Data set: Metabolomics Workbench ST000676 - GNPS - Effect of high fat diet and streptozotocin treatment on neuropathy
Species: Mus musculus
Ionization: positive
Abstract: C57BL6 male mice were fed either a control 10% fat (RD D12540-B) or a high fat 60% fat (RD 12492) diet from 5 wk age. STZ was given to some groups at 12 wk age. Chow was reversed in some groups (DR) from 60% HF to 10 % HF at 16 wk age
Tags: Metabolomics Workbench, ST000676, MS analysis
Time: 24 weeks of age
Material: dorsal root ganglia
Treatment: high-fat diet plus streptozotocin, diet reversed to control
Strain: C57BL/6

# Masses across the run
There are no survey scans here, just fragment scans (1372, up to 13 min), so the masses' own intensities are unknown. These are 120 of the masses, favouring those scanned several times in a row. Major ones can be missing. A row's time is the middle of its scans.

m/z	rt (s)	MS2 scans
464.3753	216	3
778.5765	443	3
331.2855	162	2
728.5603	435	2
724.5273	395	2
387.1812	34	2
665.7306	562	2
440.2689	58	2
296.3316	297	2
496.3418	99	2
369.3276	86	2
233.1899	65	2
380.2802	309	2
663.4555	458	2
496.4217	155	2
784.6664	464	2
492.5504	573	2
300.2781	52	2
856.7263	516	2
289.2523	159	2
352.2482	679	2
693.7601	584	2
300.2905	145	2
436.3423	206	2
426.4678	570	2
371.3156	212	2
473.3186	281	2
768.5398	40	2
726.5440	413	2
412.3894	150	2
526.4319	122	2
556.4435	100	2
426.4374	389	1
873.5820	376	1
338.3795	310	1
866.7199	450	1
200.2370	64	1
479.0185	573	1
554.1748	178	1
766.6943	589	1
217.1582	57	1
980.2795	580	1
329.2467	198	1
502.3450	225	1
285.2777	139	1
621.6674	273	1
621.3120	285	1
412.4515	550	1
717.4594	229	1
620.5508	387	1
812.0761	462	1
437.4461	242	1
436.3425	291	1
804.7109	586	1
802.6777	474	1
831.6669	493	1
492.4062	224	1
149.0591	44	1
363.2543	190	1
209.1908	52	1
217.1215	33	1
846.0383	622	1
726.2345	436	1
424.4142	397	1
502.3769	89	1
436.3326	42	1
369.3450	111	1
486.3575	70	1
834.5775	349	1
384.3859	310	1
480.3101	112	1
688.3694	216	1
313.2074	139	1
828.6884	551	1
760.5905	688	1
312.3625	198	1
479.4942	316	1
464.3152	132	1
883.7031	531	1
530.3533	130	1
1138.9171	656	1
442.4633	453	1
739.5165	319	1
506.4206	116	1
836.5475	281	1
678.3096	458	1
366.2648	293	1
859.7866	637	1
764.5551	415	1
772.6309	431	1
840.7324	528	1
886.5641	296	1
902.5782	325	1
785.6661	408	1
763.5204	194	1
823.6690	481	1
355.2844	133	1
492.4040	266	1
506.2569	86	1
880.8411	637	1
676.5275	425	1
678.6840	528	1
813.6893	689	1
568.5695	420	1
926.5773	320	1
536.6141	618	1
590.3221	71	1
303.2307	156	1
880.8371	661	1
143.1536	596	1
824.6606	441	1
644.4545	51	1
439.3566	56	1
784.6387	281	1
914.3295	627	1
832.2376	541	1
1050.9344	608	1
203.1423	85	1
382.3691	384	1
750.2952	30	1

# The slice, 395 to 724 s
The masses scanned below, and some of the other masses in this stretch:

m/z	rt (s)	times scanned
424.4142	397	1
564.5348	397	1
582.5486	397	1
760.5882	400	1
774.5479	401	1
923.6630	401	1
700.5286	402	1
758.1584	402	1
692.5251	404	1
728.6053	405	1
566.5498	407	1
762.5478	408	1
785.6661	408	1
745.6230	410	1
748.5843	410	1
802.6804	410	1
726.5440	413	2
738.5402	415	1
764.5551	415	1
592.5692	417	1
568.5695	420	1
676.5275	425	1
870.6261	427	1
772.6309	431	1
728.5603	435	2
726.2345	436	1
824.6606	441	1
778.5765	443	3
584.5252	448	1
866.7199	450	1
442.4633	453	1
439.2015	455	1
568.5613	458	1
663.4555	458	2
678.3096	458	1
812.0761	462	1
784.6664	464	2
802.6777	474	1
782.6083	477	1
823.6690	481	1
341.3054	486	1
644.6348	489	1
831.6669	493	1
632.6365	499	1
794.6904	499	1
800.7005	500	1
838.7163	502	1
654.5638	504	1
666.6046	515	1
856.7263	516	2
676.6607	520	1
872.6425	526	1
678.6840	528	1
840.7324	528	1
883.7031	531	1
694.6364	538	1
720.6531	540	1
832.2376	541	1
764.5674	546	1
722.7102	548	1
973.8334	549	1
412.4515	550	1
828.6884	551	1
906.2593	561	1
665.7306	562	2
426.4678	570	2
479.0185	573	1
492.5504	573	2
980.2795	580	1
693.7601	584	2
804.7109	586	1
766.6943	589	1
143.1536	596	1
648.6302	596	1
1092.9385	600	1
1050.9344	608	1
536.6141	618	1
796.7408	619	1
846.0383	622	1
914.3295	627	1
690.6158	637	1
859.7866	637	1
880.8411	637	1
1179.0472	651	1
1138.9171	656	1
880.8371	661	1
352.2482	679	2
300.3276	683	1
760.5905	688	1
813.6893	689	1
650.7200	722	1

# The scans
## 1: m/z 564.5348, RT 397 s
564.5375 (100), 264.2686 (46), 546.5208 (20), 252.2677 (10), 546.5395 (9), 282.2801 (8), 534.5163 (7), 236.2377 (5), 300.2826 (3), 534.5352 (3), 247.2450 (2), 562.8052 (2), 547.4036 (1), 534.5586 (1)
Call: Cer 18:1;O2/18:1, C36H69NO3, [M+H]+; ceramide by its class-specific fragments.
Peak assignments:
236.2377 C16H30N+
252.2677 C17H34N+
264.2686 C18H34N+
282.2801 C18H36NO+
546.5208 C36H68NO2+ loss of H2O
564.5375 C36H70NO3+ (precursor)

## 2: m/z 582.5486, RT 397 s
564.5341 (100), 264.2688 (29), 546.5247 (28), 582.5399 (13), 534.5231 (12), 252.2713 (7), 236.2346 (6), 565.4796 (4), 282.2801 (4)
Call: [M+H]+ of Cer 36:1;O3, C36H71NO4. Confidence 0.97.
Peak assignments:
264.2688 C18H34N+
534.5231 C35H68NO2+ loss of CH4O2
546.5247 C36H68NO2+ loss of 2 H2O
564.5341 C36H70NO3+ loss of H2O
582.5399 C36H72NO4+ (precursor)

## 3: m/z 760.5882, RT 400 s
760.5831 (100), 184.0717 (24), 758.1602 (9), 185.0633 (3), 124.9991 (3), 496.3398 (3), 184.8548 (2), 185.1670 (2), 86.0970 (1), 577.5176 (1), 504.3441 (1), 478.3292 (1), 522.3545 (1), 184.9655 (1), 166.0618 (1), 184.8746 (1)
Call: Lipid: PC 34:1 (C42H82NO8P, [M+H]+).
Peak assignments:
86.0970 C5H12N+
124.9991 C2H6O4P+
184.0717 C5H15NO4P+
496.3398 C24H51NO7P+
504.3441 C26H51NO6P+
577.5176 C37H69O4+ loss of C5H14NO4P
760.5831 C42H83NO8P+ (precursor)

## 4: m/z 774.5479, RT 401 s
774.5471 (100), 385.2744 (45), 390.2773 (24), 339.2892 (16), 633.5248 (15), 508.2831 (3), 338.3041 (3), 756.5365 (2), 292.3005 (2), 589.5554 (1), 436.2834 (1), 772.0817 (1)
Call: Likely formula C45H76NO7P ([M+H]+, ion C45H77NO7P+). Confidence 0.98.
Peak assignments:
338.3041 C21H40NO2+
339.2892 C21H39O3+
385.2744 C25H37O3+
508.2831 C27H43NO6P+
633.5248 C43H69O3+ loss of C2H8NO4P
774.5471 C45H77NO7P+ (precursor)

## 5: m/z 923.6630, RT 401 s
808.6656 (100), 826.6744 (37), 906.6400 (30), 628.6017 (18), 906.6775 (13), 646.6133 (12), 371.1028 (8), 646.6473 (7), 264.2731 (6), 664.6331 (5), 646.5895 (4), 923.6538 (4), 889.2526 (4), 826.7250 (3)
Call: A weak lead: SHexCer 42:2;O3, C48H91NO12S, [M+NH4]+. Another ion of the same compound would help confirm this. Confidence 0.53.
Peak assignments:
646.5895 C45H76NO+
646.6133 C42H80NO3+
646.6473 C43H84NO2+
808.6656 C45H94NO8S+ loss of C3HNO4
826.6744 C48H92NO9+ loss of H3NO3S
923.6538 C48H95N2O12S+ (precursor)

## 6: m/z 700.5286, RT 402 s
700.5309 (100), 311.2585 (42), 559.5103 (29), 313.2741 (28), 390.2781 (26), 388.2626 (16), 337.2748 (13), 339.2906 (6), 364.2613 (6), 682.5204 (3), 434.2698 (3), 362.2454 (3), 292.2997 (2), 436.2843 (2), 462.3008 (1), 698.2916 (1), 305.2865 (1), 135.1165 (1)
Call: Likely formula C39H74NO7P ([M+H]+, ion C39H75NO7P+). Confidence 0.99.
Peak assignments:
292.2997 C20H38N+
311.2585 C19H35O3+
313.2741 C19H37O3+
337.2748 C21H37O3+
339.2906 C21H39O3+
388.2626 C20H39NO4P+
390.2781 C20H41NO4P+
436.2843 C21H43NO6P+
559.5103 C37H67O3+ loss of C2H8NO4P
700.5309 C39H75NO7P+ (precursor)

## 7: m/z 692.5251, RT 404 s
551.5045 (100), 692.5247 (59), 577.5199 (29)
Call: Fragments are those of a phosphatidylethanolamine. Mass fits PE 32:0, C37H74NO8P, as [M+H]+.
Peak assignments:
551.5045 C35H67O4+ loss of C2H8NO4P
692.5247 C37H75NO8P+ (precursor)

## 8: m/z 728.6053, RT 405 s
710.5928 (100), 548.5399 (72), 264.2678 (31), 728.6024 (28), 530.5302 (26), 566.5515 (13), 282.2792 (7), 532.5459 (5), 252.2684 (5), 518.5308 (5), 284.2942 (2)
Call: [M+H]+ of HexCer 18:1;O2/18:0, C42H81NO8 (rule-based lipid annotation).
Peak assignments:
252.2684 C17H34N+
264.2678 C18H34N+
282.2792 C18H36NO+
518.5308 C35H68NO+
530.5302 C36H68NO+ loss of C6H14O7
532.5459 C36H70NO+ loss of C6H12O7
548.5399 C36H70NO2+ loss of C6H12O6
566.5515 C36H72NO3+ loss of C6H10O5
710.5928 C42H80NO7+ loss of H2O
728.6024 C42H82NO8+ (precursor)

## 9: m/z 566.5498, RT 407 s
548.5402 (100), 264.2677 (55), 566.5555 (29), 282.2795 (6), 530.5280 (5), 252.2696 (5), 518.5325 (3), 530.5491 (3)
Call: [M+H]+ of Cer 18:1;O2/18:0, C36H71NO3 (rule-based lipid annotation).
Peak assignments:
252.2696 C17H34N+
264.2677 C18H34N+
282.2795 C18H36NO+
530.5280 C36H68NO+ loss of 2 H2O
548.5402 C36H70NO2+ loss of H2O
566.5555 C36H72NO3+ (precursor)

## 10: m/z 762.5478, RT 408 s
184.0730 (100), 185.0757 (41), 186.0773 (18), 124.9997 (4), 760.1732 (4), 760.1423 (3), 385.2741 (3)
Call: Level 3: PC O-36:7 | C44H76NO7P | [M+H]+.
Peak assignments:
184.0730 C5H15NO4P+

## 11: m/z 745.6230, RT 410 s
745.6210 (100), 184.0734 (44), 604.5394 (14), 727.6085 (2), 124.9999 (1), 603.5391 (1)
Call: Fragments are those of a sphingomyelin. Mass fits SM 37:1;O2, C42H85N2O6P, as [M+H]+.
Peak assignments:
184.0734 C5H15NO4P+
604.5394 C35H75NO4P+ loss of C7H11NO2
727.6085 C42H84N2O5P+ loss of H2O
745.6210 C42H86N2O6P+ (precursor)

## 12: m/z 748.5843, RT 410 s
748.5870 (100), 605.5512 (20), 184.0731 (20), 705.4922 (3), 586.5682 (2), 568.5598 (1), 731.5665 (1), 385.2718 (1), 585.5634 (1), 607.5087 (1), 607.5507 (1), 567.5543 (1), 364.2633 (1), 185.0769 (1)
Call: Level 3: PC 33:0 | C41H82NO8P | [M+H]+. Sum composition; the individual chains are not resolved.
Peak assignments:
184.0731 C5H15NO4P+
605.5512 C39H73O4+
607.5087 C34H72O6P+ loss of C7H11NO2
748.5870 C41H83NO8P+ (precursor)

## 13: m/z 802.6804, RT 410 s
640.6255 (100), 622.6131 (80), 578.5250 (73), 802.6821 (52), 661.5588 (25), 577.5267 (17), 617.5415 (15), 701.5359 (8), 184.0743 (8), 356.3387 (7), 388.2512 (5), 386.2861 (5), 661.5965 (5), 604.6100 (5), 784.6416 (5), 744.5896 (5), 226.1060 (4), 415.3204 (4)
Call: Mass differences fit C6H10O5 to 640.6255, C6H12O6 to 622.6131. Formula: undetermined. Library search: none.

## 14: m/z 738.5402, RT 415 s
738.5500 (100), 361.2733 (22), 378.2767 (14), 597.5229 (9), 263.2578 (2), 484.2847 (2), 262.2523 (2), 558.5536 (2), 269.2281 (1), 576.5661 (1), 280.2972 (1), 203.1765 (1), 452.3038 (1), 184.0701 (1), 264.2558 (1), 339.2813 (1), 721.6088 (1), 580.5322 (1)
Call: Tentative: PE O-37:5 (C42H76NO7P, [M+H]+). Only the total of carbons and double bonds is known.
Peak assignments:
361.2733 C23H37O3+
597.5229 C40H69O3+ loss of C2H8NO4P
738.5500 C42H77NO7P+ (precursor)

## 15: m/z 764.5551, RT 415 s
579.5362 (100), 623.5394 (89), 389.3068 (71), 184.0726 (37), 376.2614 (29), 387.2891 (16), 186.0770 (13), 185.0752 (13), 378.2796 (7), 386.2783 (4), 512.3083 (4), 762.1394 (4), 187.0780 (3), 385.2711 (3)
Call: The ion is C44H79NO7P+. Confidence 0.93. Likely class: Glycerophospholipids.
Peak assignments:
184.0726 C5H15NO4P+
378.2796 C26H36NO+
387.2891 C25H39O3+
623.5394 C42H71O3+ loss of C2H8NO4P

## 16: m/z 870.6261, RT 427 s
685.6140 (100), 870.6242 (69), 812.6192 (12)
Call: The ion is C48H89NO10P+. Confidence 1.00.
Peak assignments:
685.6140 C45H81O4+ loss of C3H8NO6P
870.6242 C48H89NO10P+ (precursor)

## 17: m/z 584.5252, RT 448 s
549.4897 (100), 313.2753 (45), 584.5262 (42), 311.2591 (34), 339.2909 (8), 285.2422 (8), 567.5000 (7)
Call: The ion is C35H70NO5+. Confidence 1.00.
Peak assignments:
285.2422 C17H33O3+
311.2591 C19H35O3+
313.2753 C22H35N+•
339.2909 C21H39O3+
549.4897 C35H65O4+ loss of H2O + NH3
567.5000 C35H67O5+ loss of NH3
584.5262 C35H70NO5+ (precursor)

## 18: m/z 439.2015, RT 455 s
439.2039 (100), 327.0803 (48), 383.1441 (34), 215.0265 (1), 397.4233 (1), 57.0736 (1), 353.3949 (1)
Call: Tentative composition C26H32O4P+. May be an in-source fragment.

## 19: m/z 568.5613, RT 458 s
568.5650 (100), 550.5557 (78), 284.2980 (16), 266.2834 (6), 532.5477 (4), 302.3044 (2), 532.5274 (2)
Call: Likely inorganic or metal-containing ion. Confidence 0.80.

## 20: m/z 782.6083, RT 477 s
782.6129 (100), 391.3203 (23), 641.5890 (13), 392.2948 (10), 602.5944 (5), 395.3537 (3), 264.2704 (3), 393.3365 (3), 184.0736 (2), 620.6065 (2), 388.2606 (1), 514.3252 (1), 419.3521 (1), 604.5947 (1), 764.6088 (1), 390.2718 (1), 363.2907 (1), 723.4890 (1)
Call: Mass differences fit C2H8NO4P to 641.5890. Formula: undetermined. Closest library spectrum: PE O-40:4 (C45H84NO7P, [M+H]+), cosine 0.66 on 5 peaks; too weak to name it. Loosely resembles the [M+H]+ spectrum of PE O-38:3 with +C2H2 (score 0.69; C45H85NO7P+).

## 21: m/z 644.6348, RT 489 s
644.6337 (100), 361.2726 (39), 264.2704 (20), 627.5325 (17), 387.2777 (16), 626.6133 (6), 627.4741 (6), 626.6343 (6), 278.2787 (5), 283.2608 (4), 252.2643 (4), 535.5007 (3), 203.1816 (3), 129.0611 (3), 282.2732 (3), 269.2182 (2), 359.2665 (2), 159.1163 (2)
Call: ceramide; Cer 18:1;O2/25:1; C43H83NO3; [M+H-H2O]+.
Peak assignments:
159.1163 C12H15+
283.2608 C18H35O2+
644.6337 C43H82NO2+ (precursor)

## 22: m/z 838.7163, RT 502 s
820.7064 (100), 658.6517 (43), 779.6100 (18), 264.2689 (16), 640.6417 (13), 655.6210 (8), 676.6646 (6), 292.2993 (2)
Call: The ion is C50H96NO8+.

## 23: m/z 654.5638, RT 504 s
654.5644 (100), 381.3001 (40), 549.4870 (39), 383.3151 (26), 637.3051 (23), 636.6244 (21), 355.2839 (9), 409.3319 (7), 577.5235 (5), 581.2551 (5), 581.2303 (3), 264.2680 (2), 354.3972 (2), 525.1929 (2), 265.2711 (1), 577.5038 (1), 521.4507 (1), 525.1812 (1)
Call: Likely formula C39H72O6 ([M+NH4]+, ion C39H76NO6+). Confidence 0.86.
Peak assignments:
264.2680 C18H34N+
355.2839 C21H39O4+
381.3001 C23H41O4+
383.3151 C23H43O4+
409.3319 C25H45O4+
549.4870 C35H65O4+ loss of C4H11NO2
654.5644 C39H76NO6+ (precursor)

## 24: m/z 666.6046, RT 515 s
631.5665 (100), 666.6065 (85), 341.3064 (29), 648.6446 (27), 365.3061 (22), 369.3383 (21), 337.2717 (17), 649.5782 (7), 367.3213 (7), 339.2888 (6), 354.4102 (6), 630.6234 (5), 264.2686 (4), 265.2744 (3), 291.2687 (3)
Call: The ion is C41H80NO5+. Confidence 1.00.
Peak assignments:
264.2686 C18H34N+
337.2717 C21H37O3+
339.2888 C21H39O3+
354.4102 C24H52N+
365.3061 C23H41O3+
367.3213 C23H43O3+
631.5665 C41H75O4+ loss of H2O + NH3
649.5782 C41H77O5+ loss of NH3
666.6065 C41H80NO5+ (precursor)

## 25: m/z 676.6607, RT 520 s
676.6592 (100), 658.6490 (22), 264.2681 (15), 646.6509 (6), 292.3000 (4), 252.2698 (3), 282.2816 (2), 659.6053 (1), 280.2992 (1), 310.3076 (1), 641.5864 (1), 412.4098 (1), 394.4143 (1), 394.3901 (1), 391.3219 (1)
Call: The ion is C44H86NO3+. Confidence 0.98.
Peak assignments:
264.2681 C18H34N+
280.2992 C19H38N+
292.3000 C20H38N+
646.6509 C43H84NO2+ loss of CH2O
658.6490 C44H84NO2+ loss of H2O
676.6592 C44H86NO3+ (precursor)

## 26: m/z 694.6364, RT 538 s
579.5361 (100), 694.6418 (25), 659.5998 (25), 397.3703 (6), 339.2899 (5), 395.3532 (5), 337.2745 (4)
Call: The ion is C43H84NO5+. Confidence 0.97. Likely class: Glycerolipids.
Peak assignments:
337.2745 C21H37O3+
339.2899 C21H39O3+
395.3532 C25H47O3+
659.5998 C43H79O4+ loss of H2O + NH3

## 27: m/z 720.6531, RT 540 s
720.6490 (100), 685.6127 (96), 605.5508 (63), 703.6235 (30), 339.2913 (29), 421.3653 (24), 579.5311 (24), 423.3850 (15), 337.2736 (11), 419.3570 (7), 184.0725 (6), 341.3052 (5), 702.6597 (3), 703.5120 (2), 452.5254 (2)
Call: The ion is C45H86NO5+. Confidence 0.99.
Peak assignments:
337.2736 C21H37O3+
339.2913 C24H37N+•
341.3052 C21H41O3+
421.3653 C27H49O3+
423.3850 C27H51O3+
579.5311 C37H71O4+ loss of C8H15NO
605.5508 C39H73O4+ loss of C6H13NO
685.6127 C45H81O4+ loss of H2O + NH3
703.6235 C45H83O5+ loss of NH3
720.6490 C45H86NO5+ (precursor)

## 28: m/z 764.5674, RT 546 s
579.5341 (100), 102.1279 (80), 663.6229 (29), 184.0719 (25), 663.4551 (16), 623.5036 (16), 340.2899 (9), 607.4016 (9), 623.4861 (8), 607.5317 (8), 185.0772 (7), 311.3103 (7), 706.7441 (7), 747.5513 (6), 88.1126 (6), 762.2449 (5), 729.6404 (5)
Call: By mass alone: 102.1279 C6H16N+, 88.1126 C5H14N+. Formula: undetermined. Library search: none.

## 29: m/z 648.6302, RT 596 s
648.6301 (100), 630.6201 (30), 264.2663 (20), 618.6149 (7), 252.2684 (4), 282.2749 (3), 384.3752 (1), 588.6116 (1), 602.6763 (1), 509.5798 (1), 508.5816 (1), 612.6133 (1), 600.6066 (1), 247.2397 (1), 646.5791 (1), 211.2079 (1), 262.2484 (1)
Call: The ion is C42H82NO3+. Confidence 1.00.
Peak assignments:
252.2684 C17H34N+
618.6149 C41H80NO2+ loss of CH2O
630.6201 C42H80NO2+ loss of H2O
648.6301 C42H82NO3+ (precursor)

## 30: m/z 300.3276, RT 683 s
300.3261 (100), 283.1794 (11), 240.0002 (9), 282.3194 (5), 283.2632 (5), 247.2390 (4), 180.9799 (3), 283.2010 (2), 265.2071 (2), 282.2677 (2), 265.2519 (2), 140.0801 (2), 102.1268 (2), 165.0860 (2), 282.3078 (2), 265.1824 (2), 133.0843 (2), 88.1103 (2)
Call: Formula: undetermined. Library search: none.

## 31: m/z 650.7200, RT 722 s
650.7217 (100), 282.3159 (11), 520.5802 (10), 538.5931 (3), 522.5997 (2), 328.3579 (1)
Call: Formula candidates: C44H92NO+, score 0.57. Under C44H92NO+: fragments: 538.5931 C36H76NO+, 520.5802 C36H74N+, 328.3579 C21H46NO+, 282.3159 C19H40N+. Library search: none.

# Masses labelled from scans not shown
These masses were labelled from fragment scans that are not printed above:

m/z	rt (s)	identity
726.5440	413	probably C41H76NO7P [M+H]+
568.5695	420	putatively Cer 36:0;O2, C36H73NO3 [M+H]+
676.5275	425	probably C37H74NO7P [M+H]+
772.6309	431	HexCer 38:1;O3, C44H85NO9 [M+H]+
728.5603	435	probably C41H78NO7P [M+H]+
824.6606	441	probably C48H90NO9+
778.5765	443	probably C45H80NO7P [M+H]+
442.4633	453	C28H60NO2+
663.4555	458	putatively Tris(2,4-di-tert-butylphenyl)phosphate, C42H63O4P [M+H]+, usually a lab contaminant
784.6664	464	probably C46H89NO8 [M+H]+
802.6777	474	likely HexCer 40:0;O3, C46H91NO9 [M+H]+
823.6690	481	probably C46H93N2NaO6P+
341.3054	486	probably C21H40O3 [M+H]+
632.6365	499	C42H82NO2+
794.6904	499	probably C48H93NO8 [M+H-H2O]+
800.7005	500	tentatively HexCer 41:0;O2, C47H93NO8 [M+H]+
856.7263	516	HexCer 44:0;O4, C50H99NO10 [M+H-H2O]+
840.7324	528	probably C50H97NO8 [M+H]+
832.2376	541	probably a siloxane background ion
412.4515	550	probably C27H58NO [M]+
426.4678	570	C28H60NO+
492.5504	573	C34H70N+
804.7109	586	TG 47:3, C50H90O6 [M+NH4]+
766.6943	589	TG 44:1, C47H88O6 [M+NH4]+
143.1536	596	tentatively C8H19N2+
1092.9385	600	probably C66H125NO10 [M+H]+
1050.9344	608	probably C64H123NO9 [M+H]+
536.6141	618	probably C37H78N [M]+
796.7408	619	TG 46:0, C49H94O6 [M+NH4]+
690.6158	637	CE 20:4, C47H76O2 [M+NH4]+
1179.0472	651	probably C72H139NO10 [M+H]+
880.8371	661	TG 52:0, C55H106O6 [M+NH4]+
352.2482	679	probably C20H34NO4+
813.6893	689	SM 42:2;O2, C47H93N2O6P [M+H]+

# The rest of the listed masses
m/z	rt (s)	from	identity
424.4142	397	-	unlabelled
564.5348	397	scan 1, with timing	Cer 18:1;O2/18:1, C36H69NO3 [M+H]+, though it may just be [M+H-H2O]+ of the molecule that gives 582.5486 (Cer 36:1;O3)
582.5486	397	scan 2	Cer 36:1;O3, C36H71NO4 [M+H]+
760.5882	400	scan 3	PC 34:1, C42H82NO8P [M+H]+
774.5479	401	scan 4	probably C45H76NO7P [M+H]+
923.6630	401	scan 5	tentatively SHexCer 42:2;O3, C48H91NO12S [M+NH4]+
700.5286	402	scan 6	probably C39H74NO7P [M+H]+
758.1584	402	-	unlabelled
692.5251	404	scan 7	PE 32:0, C37H74NO8P [M+H]+
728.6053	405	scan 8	HexCer 18:1;O2/18:0, C42H81NO8 [M+H]+
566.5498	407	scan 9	Cer 18:1;O2/18:0, C36H71NO3 [M+H]+
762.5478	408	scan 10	PC O-36:7, C44H76NO7P [M+H]+
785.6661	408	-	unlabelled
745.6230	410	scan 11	SM 37:1;O2, C42H85N2O6P [M+H]+
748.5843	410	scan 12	PC 33:0, C41H82NO8P [M+H]+
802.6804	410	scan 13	unlabelled
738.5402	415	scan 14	tentatively PE O-37:5 or an isomer, C42H76NO7P [M+H]+
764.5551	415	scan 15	C44H79NO7P+
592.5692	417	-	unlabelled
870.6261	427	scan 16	C48H89NO10P+
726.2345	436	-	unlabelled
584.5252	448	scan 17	C35H70NO5+
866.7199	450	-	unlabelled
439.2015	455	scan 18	tentatively C26H32O4P+
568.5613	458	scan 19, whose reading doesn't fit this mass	unlabelled
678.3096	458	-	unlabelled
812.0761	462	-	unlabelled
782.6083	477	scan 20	unlabelled
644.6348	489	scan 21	Cer 18:1;O2/25:1, C43H83NO3 [M+H-H2O]+
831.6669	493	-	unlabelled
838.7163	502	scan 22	probably C50H96NO8+
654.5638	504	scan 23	probably C39H72O6 [M+NH4]+
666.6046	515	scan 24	C41H80NO5+
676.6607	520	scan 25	C44H86NO3+
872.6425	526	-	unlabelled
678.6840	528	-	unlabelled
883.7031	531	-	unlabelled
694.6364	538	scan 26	C43H84NO5+
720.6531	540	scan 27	C45H86NO5+
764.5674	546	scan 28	unlabelled
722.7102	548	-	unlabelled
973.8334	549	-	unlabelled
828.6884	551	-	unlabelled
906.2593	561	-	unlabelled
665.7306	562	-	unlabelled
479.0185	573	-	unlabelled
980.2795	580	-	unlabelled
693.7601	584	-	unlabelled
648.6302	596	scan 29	C42H82NO3+
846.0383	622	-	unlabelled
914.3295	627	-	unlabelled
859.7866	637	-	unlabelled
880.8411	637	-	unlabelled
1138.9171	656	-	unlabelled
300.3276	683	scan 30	unlabelled
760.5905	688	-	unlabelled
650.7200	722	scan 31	unlabelled